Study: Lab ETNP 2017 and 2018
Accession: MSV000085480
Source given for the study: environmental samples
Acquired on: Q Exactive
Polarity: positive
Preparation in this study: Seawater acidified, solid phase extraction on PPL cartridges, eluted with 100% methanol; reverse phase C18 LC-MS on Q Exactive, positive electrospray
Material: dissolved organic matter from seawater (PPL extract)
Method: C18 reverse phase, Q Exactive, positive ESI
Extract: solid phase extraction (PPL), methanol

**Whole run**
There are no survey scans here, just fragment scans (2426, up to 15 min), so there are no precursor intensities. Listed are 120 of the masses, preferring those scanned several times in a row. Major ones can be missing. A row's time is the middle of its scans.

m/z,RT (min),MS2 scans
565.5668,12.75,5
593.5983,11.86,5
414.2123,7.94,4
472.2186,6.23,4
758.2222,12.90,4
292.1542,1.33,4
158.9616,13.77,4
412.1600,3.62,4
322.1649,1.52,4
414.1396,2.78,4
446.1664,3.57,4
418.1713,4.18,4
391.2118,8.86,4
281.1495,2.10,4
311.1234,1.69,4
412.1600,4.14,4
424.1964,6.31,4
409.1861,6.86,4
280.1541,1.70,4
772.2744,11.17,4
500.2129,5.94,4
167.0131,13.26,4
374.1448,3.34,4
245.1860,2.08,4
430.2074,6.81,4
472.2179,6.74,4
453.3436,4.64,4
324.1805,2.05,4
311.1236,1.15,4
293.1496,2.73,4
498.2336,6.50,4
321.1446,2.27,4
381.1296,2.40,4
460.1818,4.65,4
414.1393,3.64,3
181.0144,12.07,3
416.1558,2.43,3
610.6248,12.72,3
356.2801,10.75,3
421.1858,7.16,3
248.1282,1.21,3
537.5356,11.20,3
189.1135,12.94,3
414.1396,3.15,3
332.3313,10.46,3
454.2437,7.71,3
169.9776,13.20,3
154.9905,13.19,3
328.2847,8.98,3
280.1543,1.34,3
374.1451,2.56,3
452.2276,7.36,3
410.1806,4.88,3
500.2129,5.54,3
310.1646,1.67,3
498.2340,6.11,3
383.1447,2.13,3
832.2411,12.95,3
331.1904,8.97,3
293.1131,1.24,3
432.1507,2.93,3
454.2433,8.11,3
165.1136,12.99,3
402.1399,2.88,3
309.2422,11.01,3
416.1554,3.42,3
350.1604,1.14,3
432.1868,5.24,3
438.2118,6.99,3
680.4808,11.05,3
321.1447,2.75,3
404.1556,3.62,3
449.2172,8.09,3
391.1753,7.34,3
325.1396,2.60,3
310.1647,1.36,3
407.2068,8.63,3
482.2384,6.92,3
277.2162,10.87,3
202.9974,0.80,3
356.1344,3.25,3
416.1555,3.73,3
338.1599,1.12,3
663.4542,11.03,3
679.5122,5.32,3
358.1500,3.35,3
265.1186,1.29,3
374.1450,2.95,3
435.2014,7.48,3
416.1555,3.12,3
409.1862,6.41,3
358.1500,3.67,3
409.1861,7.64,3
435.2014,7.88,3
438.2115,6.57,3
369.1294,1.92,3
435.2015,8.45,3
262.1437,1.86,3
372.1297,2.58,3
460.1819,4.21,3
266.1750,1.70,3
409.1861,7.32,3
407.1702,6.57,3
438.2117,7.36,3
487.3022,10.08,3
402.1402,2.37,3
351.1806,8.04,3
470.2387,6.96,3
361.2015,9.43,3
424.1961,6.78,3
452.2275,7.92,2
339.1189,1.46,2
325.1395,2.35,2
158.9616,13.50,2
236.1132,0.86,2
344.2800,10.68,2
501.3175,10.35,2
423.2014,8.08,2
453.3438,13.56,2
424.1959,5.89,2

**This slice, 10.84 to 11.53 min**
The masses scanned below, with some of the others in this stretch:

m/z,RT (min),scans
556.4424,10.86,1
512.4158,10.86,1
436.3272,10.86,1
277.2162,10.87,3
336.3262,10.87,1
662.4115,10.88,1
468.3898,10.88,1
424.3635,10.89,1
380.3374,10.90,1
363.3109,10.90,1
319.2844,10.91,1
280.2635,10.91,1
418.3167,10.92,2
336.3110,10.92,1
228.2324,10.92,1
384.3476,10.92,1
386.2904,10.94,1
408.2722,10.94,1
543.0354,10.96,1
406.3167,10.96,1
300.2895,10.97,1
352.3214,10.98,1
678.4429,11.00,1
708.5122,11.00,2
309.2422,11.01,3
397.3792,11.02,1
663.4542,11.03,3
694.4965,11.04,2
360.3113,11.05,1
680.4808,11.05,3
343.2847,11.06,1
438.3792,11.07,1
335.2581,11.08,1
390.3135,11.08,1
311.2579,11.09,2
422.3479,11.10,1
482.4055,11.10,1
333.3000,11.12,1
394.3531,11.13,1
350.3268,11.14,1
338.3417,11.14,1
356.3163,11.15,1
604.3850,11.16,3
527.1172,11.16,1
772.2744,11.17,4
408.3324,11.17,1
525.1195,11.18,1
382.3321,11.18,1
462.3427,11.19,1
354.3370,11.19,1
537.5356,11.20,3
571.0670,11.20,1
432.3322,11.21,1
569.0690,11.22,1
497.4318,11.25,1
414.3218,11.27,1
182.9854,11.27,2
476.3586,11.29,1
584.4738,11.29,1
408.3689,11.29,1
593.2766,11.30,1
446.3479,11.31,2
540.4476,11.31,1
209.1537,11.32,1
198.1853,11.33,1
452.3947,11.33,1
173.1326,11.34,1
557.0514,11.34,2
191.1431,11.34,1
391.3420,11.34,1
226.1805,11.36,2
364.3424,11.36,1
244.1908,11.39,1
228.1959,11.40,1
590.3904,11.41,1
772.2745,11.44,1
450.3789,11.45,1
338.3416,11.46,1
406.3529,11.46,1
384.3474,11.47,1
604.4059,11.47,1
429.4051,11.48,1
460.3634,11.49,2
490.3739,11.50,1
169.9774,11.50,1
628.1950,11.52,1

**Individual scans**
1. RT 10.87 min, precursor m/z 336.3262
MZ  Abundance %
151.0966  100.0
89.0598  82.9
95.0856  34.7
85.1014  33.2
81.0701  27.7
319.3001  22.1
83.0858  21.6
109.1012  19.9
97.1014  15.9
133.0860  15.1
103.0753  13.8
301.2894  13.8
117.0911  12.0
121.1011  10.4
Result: Ion formula C22H42NO+; adduct and structure open. A better scan would help confirm this. Some main peaks are unassigned, so the spectrum may be mixed.

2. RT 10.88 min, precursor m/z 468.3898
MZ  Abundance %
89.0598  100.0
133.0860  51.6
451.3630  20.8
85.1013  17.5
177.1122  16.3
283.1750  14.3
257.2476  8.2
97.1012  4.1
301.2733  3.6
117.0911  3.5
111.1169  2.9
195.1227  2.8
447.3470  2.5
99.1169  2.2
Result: Ion C24H54NO7+, likely [M+NH4]+ of C24H50O7; structure open.
Possible structures for C24H50O7 [M+NH4]+ (probability):
  Hexaethylene glycol monododecyl ether, CCCCCCCCCCCCOCCOCCOCCOCCOCCOCCO (0.38)
  CCCCCCCCCCC(C)OCCOCCOCCOCCOCCOCCO (in silico) (0.05)
  something else (0.57)
Peak formulas, by exact mass:
  451.3630: C24H51O7+
  283.1750: C12H27O7+
  257.2476: C16H33O2+
  97.1012: C7H13+
  85.1013: C6H13+

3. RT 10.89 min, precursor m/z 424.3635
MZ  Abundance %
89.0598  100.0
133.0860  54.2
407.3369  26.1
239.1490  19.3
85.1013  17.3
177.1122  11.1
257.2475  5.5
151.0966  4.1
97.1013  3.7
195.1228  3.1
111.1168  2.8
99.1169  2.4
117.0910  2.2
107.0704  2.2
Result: Likely Laureth-5, CCCCCCCCCCCCOCCOCCOCCOCCOCCO or a close isomer (C22H46O6, [M+NH4]+).
Peak formulas, by exact mass:
  407.3369: C22H47O6+
  239.1490: C10H23O6+
  151.0966: C6H15O4+
  85.1013: C6H13+

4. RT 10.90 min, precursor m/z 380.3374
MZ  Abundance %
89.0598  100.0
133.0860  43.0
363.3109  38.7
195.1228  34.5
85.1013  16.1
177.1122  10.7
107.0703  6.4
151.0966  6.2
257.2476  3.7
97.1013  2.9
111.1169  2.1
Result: Likely 3,6,9,12-Tetraoxatetracosan-1-ol, CCCCCCCCCCCCOCCOCCOCCOCCO or a close isomer (C20H42O5, [M+NH4]+). Likely class: Organooxygen compounds.
Peak formulas, by exact mass:
  363.3109: C20H43O5+
  195.1228: C8H19O5+
  151.0966: C6H15O4+
  107.0703: C4H11O3+
  85.1013: C6H13+

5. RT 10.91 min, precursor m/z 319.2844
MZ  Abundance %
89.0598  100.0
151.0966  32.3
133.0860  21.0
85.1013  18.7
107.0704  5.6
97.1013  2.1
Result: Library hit: Triethylene Glycol Monododecyl Ether; C18H38O4; [M+H]+; CCCCCCCCCCCCOCCOCCOCCO. The spectrum does not place double bonds or branches.
Peak formulas, by exact mass:
  151.0966: C6H15O4+
  107.0704: C4H11O3+
  97.1013: C7H13+
  85.1013: C6H13+

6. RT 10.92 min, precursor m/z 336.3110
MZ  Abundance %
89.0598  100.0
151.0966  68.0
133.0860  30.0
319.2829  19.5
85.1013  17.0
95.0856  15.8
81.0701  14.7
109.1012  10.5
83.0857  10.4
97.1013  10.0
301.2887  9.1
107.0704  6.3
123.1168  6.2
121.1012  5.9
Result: Appears at about the same time as scan 5, and together they fit one molecule, C18H38O4, as [M+H]+ there and [M+NH4]+ here. Tentatively Triethylene Glycol Monododecyl Ether, CCCCCCCCCCCCOCCOCCOCCO or a related isomer (C18H38O4, [M+NH4]+). Likely class: Organooxygen compounds.
Peak formulas, by exact mass:
  151.0966: C6H15O4+
  123.1168: C9H15+
  121.1012: C9H13+
  109.1012: C8H13+
  107.0704: C4H11O3+
  97.1013: C7H13+
  95.0856: C7H11+
  85.1013: C6H13+
  83.0857: C6H11+
  81.0701: C6H9+

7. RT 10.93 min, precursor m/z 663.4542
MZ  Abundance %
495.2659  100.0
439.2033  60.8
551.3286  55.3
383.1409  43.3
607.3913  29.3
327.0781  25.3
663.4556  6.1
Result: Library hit: Tris(2,4-di-tert-butylphenyl)phosphate; C42H63O4P; [M+H]+; CC(C)(C)c1cc(C(C)(C)C)ccc1OP(=O)(Oc1ccc(C(C)(C)C)cc1C(C)(C)C)Oc1ccc(C(C)(C)C)cc1C(C)(C)C.
Peak formulas, by exact mass:
  663.4556: C42H64O4P+ precursor
  607.3913: C38H56O4P+
  551.3286: C34H48O4P+
  495.2659: C30H40O4P+
  439.2033: C26H32O4P+
  383.1409: C22H24O4P+

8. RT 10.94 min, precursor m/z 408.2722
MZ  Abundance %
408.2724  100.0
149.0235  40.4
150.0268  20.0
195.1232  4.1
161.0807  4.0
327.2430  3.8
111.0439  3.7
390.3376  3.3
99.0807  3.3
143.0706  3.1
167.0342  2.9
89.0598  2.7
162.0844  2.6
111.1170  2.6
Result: Ion formula probably C21H39NNaO5+. A better scan would help confirm this.
Peak formulas, by exact mass:
  408.2724: C21H39NNaO5+ precursor
  195.1232: C8H19O5+
  167.0342: C8H7O4+
  161.0807: C7H13O4+
  149.0235: C8H5O3+
  143.0706: C7H11O3+
  111.1170: C8H15+
  111.0439: C6H7O2+
  99.0807: C6H11O+

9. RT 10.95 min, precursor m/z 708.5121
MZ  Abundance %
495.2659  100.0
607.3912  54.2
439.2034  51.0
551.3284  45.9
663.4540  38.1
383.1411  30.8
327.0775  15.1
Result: Precursor loses C2H7N to 663.4540. Ranked ion formulas (unconfirmed): C44H71NO4P+, score 0.15.

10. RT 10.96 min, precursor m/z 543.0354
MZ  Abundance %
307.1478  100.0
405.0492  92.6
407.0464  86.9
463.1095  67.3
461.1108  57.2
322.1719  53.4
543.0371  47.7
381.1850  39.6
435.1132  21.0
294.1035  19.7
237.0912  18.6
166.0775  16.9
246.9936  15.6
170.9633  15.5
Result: No confident match or formula.

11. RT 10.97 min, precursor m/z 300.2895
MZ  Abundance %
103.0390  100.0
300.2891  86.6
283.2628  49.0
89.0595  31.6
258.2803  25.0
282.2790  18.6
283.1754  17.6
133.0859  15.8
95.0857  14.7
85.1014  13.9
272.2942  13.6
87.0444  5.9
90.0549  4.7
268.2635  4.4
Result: Ion formula C18H38NO2+; adduct and structure open. Possibly formed in the source.
Peak formulas, by exact mass:
  300.2891: C18H38NO2+ precursor
  283.2628: C18H35O2+
  282.2790: C18H36NO+
  272.2942: C17H38NO+
  268.2635: C17H34NO+
  258.2803: C16H36NO+
  95.0857: C7H11+
  90.0549: C3H8NO2+
  87.0444: C4H7O2+
  85.1014: C6H13+

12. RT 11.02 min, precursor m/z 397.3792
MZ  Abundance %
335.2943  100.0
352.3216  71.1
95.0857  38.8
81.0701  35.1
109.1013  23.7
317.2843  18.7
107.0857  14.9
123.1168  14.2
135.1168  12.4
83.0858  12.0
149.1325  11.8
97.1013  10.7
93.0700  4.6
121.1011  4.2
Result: Precursor loses C2H7N to 352.3216. Low-mass fragments fit 149.1325 C11H17+, 135.1168 C10H15+, 123.1168 C9H15+, 109.1013 C8H13+, 107.0857 C8H11+, 97.1013 C7H13+, 95.0857 C7H11+, 83.0858 C6H11+, 81.0701 C6H9+. Ranked ion formulas (unconfirmed): C24H49N2O2+, score 0.15.

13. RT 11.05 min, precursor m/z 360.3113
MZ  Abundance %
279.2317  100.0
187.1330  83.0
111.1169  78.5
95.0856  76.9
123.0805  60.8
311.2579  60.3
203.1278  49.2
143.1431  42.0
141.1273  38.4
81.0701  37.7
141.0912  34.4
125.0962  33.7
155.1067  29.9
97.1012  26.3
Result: Ion C20H42NO4+, likely [M+NH4]+ of C20H38O4; structure open.
Peak formulas, by exact mass:
  311.2579: C19H35O3+
  279.2317: C18H31O2+
  203.1278: C10H19O4+
  187.1330: C10H19O3+
  155.1067: C9H15O2+
  143.1431: C9H19O+
  141.1273: C9H17O+
  141.0912: C8H13O2+
  125.0962: C8H13O+
  123.0805: C8H11O+
  111.1169: C8H15+
  97.1012: C7H13+
  95.0856: C7H11+
  81.0701: C6H9+

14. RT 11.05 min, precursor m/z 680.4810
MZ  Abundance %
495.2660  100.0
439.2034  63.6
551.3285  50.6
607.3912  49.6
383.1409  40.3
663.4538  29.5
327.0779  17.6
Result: Elutes with scan 7, and together they fit one molecule, C42H63O4P, as [M+H]+ there and [M+NH4]+ here. Likely Tris(2,4-di-tert-butylphenyl)phosphate, CC(C)(C)c1ccc(OP(=O)(Oc2ccc(C(C)(C)C)cc2C(C)(C)C)Oc2ccc(C(C)(C)C)cc2C(C)(C)C)c(C(C)(C)C)c1 (C42H63O4P, [M+NH4]+). Likely class: Organic phosphoric acids and derivatives.
Possible structures for C42H63O4P [M+NH4]+ (probability):
  Tris(2,4-di-tert-butylphenyl)phosphate, CC(C)(C)c1ccc(OP(=O)(Oc2ccc(C(C)(C)C)cc2C(C)(C)C)Oc2ccc(C(C)(C)C)cc2C(C)(C)C)c(C(C)(C)C)c1 (0.84)
  something else (0.16)
Peak formulas, by exact mass:
  663.4538: C42H64O4P+
  607.3912: C38H56O4P+
  551.3285: C34H48O4P+
  495.2660: C30H40O4P+
  439.2034: C26H32O4P+
  383.1409: C22H24O4P+
  327.0779: C18H16O4P+

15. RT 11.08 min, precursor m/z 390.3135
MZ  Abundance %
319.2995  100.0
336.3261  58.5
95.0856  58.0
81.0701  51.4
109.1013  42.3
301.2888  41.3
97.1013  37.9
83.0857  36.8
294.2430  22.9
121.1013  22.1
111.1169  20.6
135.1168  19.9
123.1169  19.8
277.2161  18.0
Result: Low-mass fragments fit 135.1168 C10H15+, 123.1169 C9H15+, 121.1013 C9H13+, 111.1169 C8H15+, 109.1013 C8H13+, 97.1013 C7H13+, 95.0856 C7H11+, 83.0857 C6H11+, 81.0701 C6H9+.

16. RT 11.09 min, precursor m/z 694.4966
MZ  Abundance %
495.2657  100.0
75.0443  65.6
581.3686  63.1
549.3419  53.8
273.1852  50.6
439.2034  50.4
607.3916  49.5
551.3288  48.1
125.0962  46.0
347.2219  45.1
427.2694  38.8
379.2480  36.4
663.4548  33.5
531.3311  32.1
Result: Precursor loses CH5N to 663.4548. Low-mass fragments fit 125.0962 C8H13O+, 75.0443 C3H7O2+.

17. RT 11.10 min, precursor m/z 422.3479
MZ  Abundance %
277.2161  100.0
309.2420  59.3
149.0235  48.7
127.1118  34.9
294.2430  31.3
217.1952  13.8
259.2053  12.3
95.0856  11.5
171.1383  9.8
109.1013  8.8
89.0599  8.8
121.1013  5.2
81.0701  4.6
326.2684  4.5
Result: Ion formula probably C22H48NO6+. A better scan would help confirm this.

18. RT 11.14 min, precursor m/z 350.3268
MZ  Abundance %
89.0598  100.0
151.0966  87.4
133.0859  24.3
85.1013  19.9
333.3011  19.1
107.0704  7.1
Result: Tentatively 2-[2-(2-tridecoxyethoxy)ethoxy]ethanol, CCCCCCCCCCCCCOCCOCCOCCO or a related isomer (C19H40O4, [M+NH4]+).
Peak formulas, by exact mass:
  333.3011: C19H41O4+
  151.0966: C6H15O4+
  107.0704: C4H11O3+
  85.1013: C6H13+

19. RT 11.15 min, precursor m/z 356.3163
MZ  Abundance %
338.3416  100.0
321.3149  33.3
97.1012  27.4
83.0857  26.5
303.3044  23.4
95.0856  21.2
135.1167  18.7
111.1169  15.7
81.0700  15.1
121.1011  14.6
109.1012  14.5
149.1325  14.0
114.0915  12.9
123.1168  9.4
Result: Ion formula C21H42NO3+; adduct and structure open. A better scan would help confirm this.
Peak formulas, by exact mass:
  149.1325: C11H17+
  135.1167: C10H15+
  123.1168: C9H15+
  121.1011: C9H13+
  111.1169: C8H15+
  109.1012: C8H13+
  97.1012: C7H13+
  95.0856: C7H11+
  83.0857: C6H11+
  81.0700: C6H9+

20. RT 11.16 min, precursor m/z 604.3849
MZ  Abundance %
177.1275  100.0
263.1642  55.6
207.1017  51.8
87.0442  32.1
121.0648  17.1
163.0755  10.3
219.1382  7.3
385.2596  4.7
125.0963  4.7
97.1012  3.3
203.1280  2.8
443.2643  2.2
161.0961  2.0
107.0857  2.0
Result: Likely Cc1cc(CCC(=O)OCCOCCOCCOC(=O)CCc2cc(C)c(O)c(C(C)(C)C)c2)cc(C(C)(C)C)c1O (C34H50O8, [M+NH4]+).
Possible structures for C34H50O8 [M+NH4]+ (probability):
  Cc1cc(CCC(=O)OCCOCCOCCOC(=O)CCc2cc(C)c(O)c(C(C)(C)C)c2)cc(C(C)(C)C)c1O (0.84)
  something else (0.16)
Peak formulas, by exact mass:
  385.2596: C21H37O6+
  263.1642: C16H23O3+
  219.1382: C14H19O2+
  207.1017: C12H15O3+
  177.1275: C12H17O+
  163.0755: C10H11O2+
  125.0963: C8H13O+
  121.0648: C8H9O+
  87.0442: C4H7O2+

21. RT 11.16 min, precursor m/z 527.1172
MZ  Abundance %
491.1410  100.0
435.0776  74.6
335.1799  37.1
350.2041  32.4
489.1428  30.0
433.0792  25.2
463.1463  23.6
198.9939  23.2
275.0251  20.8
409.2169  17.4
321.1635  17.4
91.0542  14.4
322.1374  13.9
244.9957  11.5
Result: Precursor loses HCl to 491.1410. Low-mass fragments fit 91.0542 C7H7+.

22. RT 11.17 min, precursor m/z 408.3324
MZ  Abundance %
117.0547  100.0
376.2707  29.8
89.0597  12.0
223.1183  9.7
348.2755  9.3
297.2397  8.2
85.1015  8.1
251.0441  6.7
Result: Tentatively methyl 2-[2-[2-(2-dodecoxyethoxy)ethoxy]ethoxy]acetate, CCCCCCCCCCCCOCCOCCOCCOCC(=O)OC or a related isomer (C21H42O6, [M+NH4]+).
Peak formulas, by exact mass:
  348.2755: C18H38NO5+
  223.1183: C9H19O6+
  117.0547: C5H9O3+
  85.1015: C6H13+

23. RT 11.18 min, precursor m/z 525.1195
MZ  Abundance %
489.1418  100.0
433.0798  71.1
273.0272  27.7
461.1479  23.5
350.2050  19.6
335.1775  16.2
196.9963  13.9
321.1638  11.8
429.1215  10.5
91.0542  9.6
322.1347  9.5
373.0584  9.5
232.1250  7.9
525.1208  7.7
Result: Precursor loses HCl to 489.1418. Low-mass fragments fit 91.0542 C7H7+.

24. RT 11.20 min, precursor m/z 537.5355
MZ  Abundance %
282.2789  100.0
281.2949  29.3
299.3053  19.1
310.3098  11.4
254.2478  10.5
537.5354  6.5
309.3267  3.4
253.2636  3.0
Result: Tentatively N-[2-(hexadecanoylamino)ethyl]hexadecanamide, CCCCCCCCCCCCCCCC(=O)NCCNC(=O)CCCCCCCCCCCCCCC or a related isomer (C34H68N2O2, [M+H]+).
Peak formulas, by exact mass:
  537.5354: C34H69N2O2+ precursor
  310.3098: C20H40NO+
  299.3053: C18H39N2O+
  282.2789: C18H36NO+
  281.2949: C18H37N2+
  254.2478: C16H32NO+

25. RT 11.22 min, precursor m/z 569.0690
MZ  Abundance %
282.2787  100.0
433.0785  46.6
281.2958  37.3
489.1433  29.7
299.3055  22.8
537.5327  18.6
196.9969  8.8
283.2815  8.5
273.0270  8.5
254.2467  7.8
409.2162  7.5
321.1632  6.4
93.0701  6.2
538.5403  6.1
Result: Ion formula probably C29H31Br2O2+. A better scan would help confirm this. Some main peaks are unassigned, so the spectrum may be mixed.

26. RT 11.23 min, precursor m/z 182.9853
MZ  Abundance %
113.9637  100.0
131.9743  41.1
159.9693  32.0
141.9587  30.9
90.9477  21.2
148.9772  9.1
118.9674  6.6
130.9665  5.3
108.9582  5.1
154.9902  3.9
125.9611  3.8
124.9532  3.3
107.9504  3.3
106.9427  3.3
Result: Likely iron adduct ion: FeC5H7N2O2+.

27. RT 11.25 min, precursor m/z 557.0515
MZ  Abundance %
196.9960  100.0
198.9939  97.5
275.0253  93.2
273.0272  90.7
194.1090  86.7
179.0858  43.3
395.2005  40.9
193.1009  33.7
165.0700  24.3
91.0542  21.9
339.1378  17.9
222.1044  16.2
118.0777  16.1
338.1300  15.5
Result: Low-mass fragments fit 91.0542 C7H7+. Possible markers: 91.0542 (benzyl or tropylium).

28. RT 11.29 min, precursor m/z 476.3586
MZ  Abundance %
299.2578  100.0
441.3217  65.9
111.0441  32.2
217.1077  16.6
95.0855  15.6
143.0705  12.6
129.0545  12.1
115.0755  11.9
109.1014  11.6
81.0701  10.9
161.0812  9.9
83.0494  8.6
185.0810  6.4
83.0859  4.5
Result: Ion formula probably C25H50NO7+.
Peak formulas, by exact mass:
  441.3217: C25H45O6+
  299.2578: C18H35O3+
  217.1077: C10H17O5+
  185.0810: C9H13O4+
  161.0812: C7H13O4+
  143.0705: C7H11O3+
  129.0545: C6H9O3+
  115.0755: C6H11O2+
  111.0441: C6H7O2+
  109.1014: C8H13+
  95.0855: C7H11+
  83.0859: C6H11+
  83.0494: C5H7O+
  81.0701: C6H9+

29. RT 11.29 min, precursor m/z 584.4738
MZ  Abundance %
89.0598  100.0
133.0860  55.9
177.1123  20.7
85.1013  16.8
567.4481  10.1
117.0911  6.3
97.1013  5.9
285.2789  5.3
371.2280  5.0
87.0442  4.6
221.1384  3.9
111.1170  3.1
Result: Tentatively CCCCCCCCCCCCCCOCCOCCOCCOCCOCCOCCOCCOCCO or a related isomer (C30H62O9, [M+NH4]+).
Peak formulas, by exact mass:
  567.4481: C30H63O9+
  371.2280: C16H35O9+
  285.2789: C18H37O2+
  177.1123: C8H17O4+
  133.0860: C6H13O3+
  117.0911: C6H13O2+
  97.1013: C7H13+
  89.0598: C4H9O2+
  87.0442: C4H7O2+
  85.1013: C6H13+

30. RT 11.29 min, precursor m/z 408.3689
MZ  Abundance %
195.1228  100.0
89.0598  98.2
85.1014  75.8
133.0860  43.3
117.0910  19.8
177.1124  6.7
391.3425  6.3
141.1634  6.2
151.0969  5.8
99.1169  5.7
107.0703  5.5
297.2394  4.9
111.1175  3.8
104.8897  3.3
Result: Ion C22H50NO5+, likely [M+NH4]+ of C22H46O5; structure open. Likely class: Organooxygen compounds.
Possible structures for C22H46O5 [M+NH4]+ (probability):
  CCCCCCCCCCOCC(C)OCC(C)OCC(C)OCC(C)O (0.25)
  2-[2-[2-(2-tetradecoxyethoxy)ethoxy]ethoxy]ethanol, CCCCCCCCCCCCCCOCCOCCOCCOCCO (0.14)
  1-[2-[2-[2-(2-butoxyethoxy)ethoxy]ethoxy]ethoxy]decane, CCCCCCCCCCOCCOCCOCCOCCOCCCC (0.10)
  something else (0.51)
Peak formulas, by exact mass:
  391.3425: C22H47O5+
  195.1228: C8H19O5+
  151.0969: C6H15O4+
  141.1634: C10H21+
  117.0910: C6H13O2+
  107.0703: C4H11O3+
  99.1169: C7H15+
  85.1014: C6H13+

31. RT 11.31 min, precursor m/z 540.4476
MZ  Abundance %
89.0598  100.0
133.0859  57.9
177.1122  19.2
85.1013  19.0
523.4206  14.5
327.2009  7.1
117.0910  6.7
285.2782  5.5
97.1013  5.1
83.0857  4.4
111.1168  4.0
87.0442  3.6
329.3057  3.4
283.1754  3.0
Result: Tentatively CCCCCCCCCCCCCCOCCOCCOCCOCCOCCOCCOCCO or a related isomer (C28H58O8, [M+NH4]+). Likely class: Organooxygen compounds.
Peak formulas, by exact mass:
  523.4206: C28H59O8+
  327.2009: C14H31O8+
  285.2782: C18H37O2+
  117.0910: C6H13O2+
  97.1013: C7H13+
  85.1013: C6H13+
  83.0857: C6H11+

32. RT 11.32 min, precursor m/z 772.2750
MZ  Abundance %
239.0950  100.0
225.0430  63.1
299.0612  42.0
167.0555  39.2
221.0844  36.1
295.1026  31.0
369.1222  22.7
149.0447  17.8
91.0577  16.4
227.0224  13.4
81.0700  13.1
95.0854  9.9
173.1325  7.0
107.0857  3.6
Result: Likely siloxane background ion.

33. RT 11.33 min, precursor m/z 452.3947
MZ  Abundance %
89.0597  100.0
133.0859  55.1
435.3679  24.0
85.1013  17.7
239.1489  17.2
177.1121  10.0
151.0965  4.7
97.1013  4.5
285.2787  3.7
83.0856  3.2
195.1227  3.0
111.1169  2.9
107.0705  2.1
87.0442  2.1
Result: Tentatively CCCCCCCCCCCCCCOCCOCCOCCOCCOCCO or a related isomer (C24H50O6, [M+NH4]+). Likely class: Organooxygen compounds.
Peak formulas, by exact mass:
  435.3679: C24H51O6+
  239.1489: C10H23O6+
  151.0965: C6H15O4+
  97.1013: C7H13+
  85.1013: C6H13+

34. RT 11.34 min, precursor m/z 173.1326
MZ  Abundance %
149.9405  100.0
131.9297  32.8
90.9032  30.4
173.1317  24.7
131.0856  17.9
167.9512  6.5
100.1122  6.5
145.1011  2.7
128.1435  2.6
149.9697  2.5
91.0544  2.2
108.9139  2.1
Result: Ion formula C13H17+; adduct and structure open. A better scan would help confirm this. Some main peaks are unassigned, so the spectrum may be mixed.

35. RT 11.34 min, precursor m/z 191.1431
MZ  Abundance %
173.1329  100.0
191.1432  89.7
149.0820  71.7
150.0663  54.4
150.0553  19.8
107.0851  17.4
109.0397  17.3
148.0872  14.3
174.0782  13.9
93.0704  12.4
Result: Ion formula C13H19O+; adduct and structure open. A better scan would help confirm this.

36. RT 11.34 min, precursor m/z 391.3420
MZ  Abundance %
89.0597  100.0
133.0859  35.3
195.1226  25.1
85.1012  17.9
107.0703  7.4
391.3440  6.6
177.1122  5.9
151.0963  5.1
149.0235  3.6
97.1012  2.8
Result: Appears at about the same time as scan 30, and together they fit one molecule, C22H46O5, as [M+NH4]+ there and [M+H]+ here. Likely 2-[2-[2-(2-tetradecoxyethoxy)ethoxy]ethoxy]ethanol, CCCCCCCCCCCCCCOCCOCCOCCOCCO or a close isomer (C22H46O5, [M+H]+).
Peak formulas, by exact mass:
  391.3440: C22H47O5+ precursor
  195.1226: C8H19O5+
  151.0963: C6H15O4+
  107.0703: C4H11O3+
  85.1012: C6H13+

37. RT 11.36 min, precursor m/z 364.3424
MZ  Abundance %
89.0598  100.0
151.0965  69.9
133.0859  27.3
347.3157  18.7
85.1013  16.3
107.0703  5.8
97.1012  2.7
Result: Tentatively 2-[2-(2-tetradecoxyethoxy)ethoxy]ethanol, CCCCCCCCCCCCCCOCCOCCOCCO or a related isomer (C20H42O4, [M+NH4]+). Likely class: Organooxygen compounds.
Peak formulas, by exact mass:
  347.3157: C20H43O4+
  151.0965: C6H15O4+
  107.0703: C4H11O3+
  85.1013: C6H13+

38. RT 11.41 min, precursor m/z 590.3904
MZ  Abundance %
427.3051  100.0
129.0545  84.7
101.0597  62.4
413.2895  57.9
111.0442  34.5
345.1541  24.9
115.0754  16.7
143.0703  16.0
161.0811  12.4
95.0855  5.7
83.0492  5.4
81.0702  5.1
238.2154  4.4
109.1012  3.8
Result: Ion formula probably C30H56NO10+.
Peak formulas, by exact mass:
  427.3051: C24H43O6+
  413.2895: C23H41O6+
  345.1541: C16H25O8+
  161.0811: C7H13O4+
  143.0703: C7H11O3+
  129.0545: C6H9O3+
  115.0754: C6H11O2+
  111.0442: C6H7O2+
  101.0597: C5H9O2+
  95.0855: C7H11+
  83.0492: C5H7O+
  81.0702: C6H9+

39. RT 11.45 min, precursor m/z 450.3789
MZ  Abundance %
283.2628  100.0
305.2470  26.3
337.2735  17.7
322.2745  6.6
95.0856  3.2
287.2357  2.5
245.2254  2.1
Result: Ion formula C24H52NO6+; adduct and structure open. Some main peaks are unassigned, so the spectrum may be mixed.

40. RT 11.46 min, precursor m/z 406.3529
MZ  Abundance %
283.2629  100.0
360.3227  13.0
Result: Ion C22H48NO5+, likely [M+NH4]+ of C22H44O5; structure open. Some main peaks are unassigned, so the spectrum may be mixed.

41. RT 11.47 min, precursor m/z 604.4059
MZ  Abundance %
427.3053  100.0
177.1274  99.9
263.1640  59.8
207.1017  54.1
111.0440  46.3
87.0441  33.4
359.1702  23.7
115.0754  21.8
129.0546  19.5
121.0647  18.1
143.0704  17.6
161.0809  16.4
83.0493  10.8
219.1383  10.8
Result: Ion formula probably C32H54N5O6+. The call may need more than this one scan.
Peak formulas, by exact mass:
  359.1702: C18H23N4O4+
  263.1640: C16H23O3+
  219.1383: C14H19O2+
  207.1017: C12H15O3+
  177.1274: C12H17O+
  161.0809: C7H13O4+
  143.0704: C7H11O3+
  129.0546: C6H9O3+
  121.0647: C8H9O+
  115.0754: C6H11O2+
  111.0440: C6H7O2+
  87.0441: C4H7O2+
  83.0493: C5H7O+

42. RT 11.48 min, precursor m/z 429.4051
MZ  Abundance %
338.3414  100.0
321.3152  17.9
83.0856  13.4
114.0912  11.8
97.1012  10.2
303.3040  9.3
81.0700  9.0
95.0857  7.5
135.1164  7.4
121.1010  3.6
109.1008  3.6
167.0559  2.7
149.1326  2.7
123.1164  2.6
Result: Ion formula probably C25H53N2O3+.
Peak formulas, by exact mass:
  338.3414: C22H44NO+
  321.3152: C22H41O+
  303.3040: C22H39+
  135.1164: C10H15+
  114.0912: C6H12NO+
  97.1012: C7H13+
  95.0857: C7H11+
  83.0856: C6H11+
  81.0700: C6H9+

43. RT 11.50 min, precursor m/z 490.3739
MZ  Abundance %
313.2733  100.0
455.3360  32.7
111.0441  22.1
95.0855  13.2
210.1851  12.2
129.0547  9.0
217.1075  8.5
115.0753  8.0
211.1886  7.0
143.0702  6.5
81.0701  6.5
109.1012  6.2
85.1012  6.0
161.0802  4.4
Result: Tentatively CCCCCCCCCCCC(=O)OC(CO)COC(=O)CCCCCCCC(=O)OCC or a related isomer (C26H48O7, [M+NH4]+).
Peak formulas, by exact mass:
  455.3360: C26H47O6+
  313.2733: C19H37O3+
  217.1075: C10H17O5+
  210.1851: C13H24NO+
  161.0802: C7H13O4+
  143.0702: C7H11O3+
  129.0547: C6H9O3+
  115.0753: C6H11O2+
  111.0441: C6H7O2+
  109.1012: C8H13+
  95.0855: C7H11+
  85.1012: C6H13+
  81.0701: C6H9+

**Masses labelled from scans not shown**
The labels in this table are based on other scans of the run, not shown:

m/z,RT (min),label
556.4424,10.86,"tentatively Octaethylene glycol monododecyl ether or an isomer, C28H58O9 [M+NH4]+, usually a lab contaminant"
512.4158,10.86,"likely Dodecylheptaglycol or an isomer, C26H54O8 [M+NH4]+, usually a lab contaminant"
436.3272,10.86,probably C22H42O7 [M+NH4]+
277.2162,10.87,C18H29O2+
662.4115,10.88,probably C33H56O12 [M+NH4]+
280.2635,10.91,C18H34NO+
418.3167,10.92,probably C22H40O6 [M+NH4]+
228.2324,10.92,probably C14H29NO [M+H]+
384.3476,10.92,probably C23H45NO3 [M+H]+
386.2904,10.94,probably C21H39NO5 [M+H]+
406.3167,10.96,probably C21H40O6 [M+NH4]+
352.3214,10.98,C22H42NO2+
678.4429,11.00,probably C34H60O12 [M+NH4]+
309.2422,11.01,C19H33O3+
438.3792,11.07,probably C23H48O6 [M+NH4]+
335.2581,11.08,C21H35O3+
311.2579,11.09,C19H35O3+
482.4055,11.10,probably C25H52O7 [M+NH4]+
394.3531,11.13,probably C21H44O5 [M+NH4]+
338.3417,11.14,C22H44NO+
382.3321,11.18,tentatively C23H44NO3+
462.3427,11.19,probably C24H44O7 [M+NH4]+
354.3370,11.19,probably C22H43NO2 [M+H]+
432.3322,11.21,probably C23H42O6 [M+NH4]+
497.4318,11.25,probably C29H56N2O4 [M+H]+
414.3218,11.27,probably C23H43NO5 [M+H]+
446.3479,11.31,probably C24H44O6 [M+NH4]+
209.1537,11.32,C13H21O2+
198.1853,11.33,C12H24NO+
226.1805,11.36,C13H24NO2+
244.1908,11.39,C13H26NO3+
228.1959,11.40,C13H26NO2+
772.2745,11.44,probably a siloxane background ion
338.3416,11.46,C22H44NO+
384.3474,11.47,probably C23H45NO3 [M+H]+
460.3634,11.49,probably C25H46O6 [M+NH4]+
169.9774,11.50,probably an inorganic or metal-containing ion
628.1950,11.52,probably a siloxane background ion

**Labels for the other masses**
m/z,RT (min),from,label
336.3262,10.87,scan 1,probably C22H42NO+ (the spectrum may be mixed)
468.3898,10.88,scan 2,"probably C24H50O7 [M+NH4]+, in a PEG-type series, so probably a contaminant"
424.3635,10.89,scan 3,"likely Laureth-5 or an isomer, C22H46O6 [M+NH4]+, usually a lab contaminant"
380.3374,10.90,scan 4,"likely 3,6,9,12-Tetraoxatetracosan-1-ol or an isomer, C20H42O5 [M+NH4]+, usually a lab contaminant"
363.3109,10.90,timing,"probably [M+H]+ of the molecule that gives 380.3374 (likely 3,6,9,12-Tetraoxatetracosan-1-ol or an isomer), usually a lab contaminant"
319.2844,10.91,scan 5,"putatively Triethylene Glycol Monododecyl Ether or an isomer, C18H38O4 [M+H]+, usually a lab contaminant"
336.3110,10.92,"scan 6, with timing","probably [M+NH4]+ of the molecule that gives 319.2844 (putatively Triethylene Glycol Monododecyl Ether or an isomer), usually a lab contaminant"
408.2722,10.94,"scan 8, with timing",probably [M+Na]+ of the molecule that gives 386.2904 (C21H39NO5)
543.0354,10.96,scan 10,no label
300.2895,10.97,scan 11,C18H38NO2+
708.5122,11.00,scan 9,no label
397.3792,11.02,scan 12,no label
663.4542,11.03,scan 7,"putatively Tris(2,4-di-tert-butylphenyl)phosphate, C42H63O4P [M+H]+, usually a lab contaminant"
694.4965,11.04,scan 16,no label
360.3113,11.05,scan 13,probably C20H38O4 [M+NH4]+
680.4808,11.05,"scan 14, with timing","probably [M+NH4]+ of the molecule that gives 663.4542 (putatively Tris(2,4-di-tert-butylphenyl)phosphate), usually a lab contaminant"
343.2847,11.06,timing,probably [M+H]+ of the molecule that gives 360.3113 (C20H38O4)
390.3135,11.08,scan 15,no label
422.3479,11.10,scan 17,tentatively C22H48NO6+
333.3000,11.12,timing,"probably [M+H]+ of the molecule that gives 350.3268 (tentatively 2-[2-(2-tridecoxyethoxy)ethoxy]ethanol or an isomer), usually a lab contaminant"
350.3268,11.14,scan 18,"tentatively 2-[2-(2-tridecoxyethoxy)ethoxy]ethanol or an isomer, C19H40O4 [M+NH4]+, usually a lab contaminant"
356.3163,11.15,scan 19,probably C21H42NO3+
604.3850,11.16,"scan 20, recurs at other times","likely Cc1cc(CCC(=O)OCCOCCOCCOC(=O)CCc2cc(C)c(O)c(C(C)(C)C)c2)cc(C(C)(C)C)c1O, C34H50O8 [M+NH4]+, usually a lab contaminant (perhaps background, or a peak's tail)"
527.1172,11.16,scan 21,no label
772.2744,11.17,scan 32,probably a siloxane background ion
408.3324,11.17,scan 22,"tentatively methyl 2-[2-[2-(2-dodecoxyethoxy)ethoxy]ethoxy]acetate or an isomer, C21H42O6 [M+NH4]+, usually a lab contaminant"
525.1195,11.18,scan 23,no label
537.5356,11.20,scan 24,"tentatively N-[2-(hexadecanoylamino)ethyl]hexadecanamide or an isomer, C34H68N2O2 [M+H]+, usually a lab contaminant"
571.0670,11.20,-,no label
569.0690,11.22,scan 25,tentatively C29H31Br2O2+ (the spectrum may be mixed)
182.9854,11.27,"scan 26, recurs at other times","probably an iron adduct ion (perhaps background, or a peak's tail)"
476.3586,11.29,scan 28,tentatively C25H50NO7+
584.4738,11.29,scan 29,"tentatively CCCCCCCCCCCCCCOCCOCCOCCOCCOCCOCCOCCOCCO or an isomer, C30H62O9 [M+NH4]+, usually a lab contaminant"
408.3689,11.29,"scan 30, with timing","probably [M+NH4]+ of the molecule that gives 391.3420 (C22H46O5), usually a lab contaminant"
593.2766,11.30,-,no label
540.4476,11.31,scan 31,"tentatively CCCCCCCCCCCCCCOCCOCCOCCOCCOCCOCCOCCO or an isomer, C28H58O8 [M+NH4]+, usually a lab contaminant"
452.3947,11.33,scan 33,"tentatively CCCCCCCCCCCCCCOCCOCCOCCOCCOCCO or an isomer, C24H50O6 [M+NH4]+, usually a lab contaminant"
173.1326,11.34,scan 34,probably C13H17+ (the spectrum may be mixed)
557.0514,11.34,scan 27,no label
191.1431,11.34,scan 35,probably C13H19O+
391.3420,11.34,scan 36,"likely 2-[2-[2-(2-tetradecoxyethoxy)ethoxy]ethoxy]ethanol or an isomer, C22H46O5 [M+H]+, usually a lab contaminant"
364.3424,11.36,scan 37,"tentatively 2-[2-(2-tetradecoxyethoxy)ethoxy]ethanol or an isomer, C20H42O4 [M+NH4]+, usually a lab contaminant"
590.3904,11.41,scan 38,tentatively C30H56NO10+
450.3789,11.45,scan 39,probably C24H52NO6+ (the spectrum may be mixed)
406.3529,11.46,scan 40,probably C22H44O5 [M+NH4]+ (the spectrum may be mixed)
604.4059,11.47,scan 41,tentatively C32H54N5O6+
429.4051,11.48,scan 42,tentatively C25H53N2O3+
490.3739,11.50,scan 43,"tentatively CCCCCCCCCCCC(=O)OC(CO)COC(=O)CCCCCCCC(=O)OCC or an isomer, C26H48O7 [M+NH4]+"

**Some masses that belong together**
- At 10.90 min, 2 masses probably come from one molecule, likely 3,6,9,12-Tetraoxatetracosan-1-ol or an isomer (C20H42O5), usually a lab contaminant: 380.3374 [M+NH4]+ and 363.3109 [M+H]+.
- At 10.91 min, 2 masses probably come from one molecule, putatively Triethylene Glycol Monododecyl Ether or an isomer (C18H38O4), usually a lab contaminant: 319.2844 [M+H]+ and 336.3110 [M+NH4]+.
- At 10.94 min, 2 masses probably come from one molecule, C21H39NO5: 386.2904 [M+H]+ and 408.2722 [M+Na]+.
- At 11.03 min, 2 masses probably come from one molecule, putatively Tris(2,4-di-tert-butylphenyl)phosphate (C42H63O4P), usually a lab contaminant: 663.4542 [M+H]+ and 680.4808 [M+NH4]+.
- At 11.05 min, 2 masses probably come from one molecule, C20H38O4: 360.3113 [M+NH4]+ and 343.2847 [M+H]+.
- At 11.14 min, 2 masses probably come from one molecule, tentatively 2-[2-(2-tridecoxyethoxy)ethoxy]ethanol or an isomer (C19H40O4), usually a lab contaminant: 350.3268 [M+NH4]+ and 333.3000 [M+H]+.
- At 11.34 min, 2 masses probably come from one molecule, likely 2-[2-[2-(2-tetradecoxyethoxy)ethoxy]ethoxy]ethanol or an isomer (C22H46O5), usually a lab contaminant: 391.3420 [M+H]+ and 408.3689 [M+NH4]+.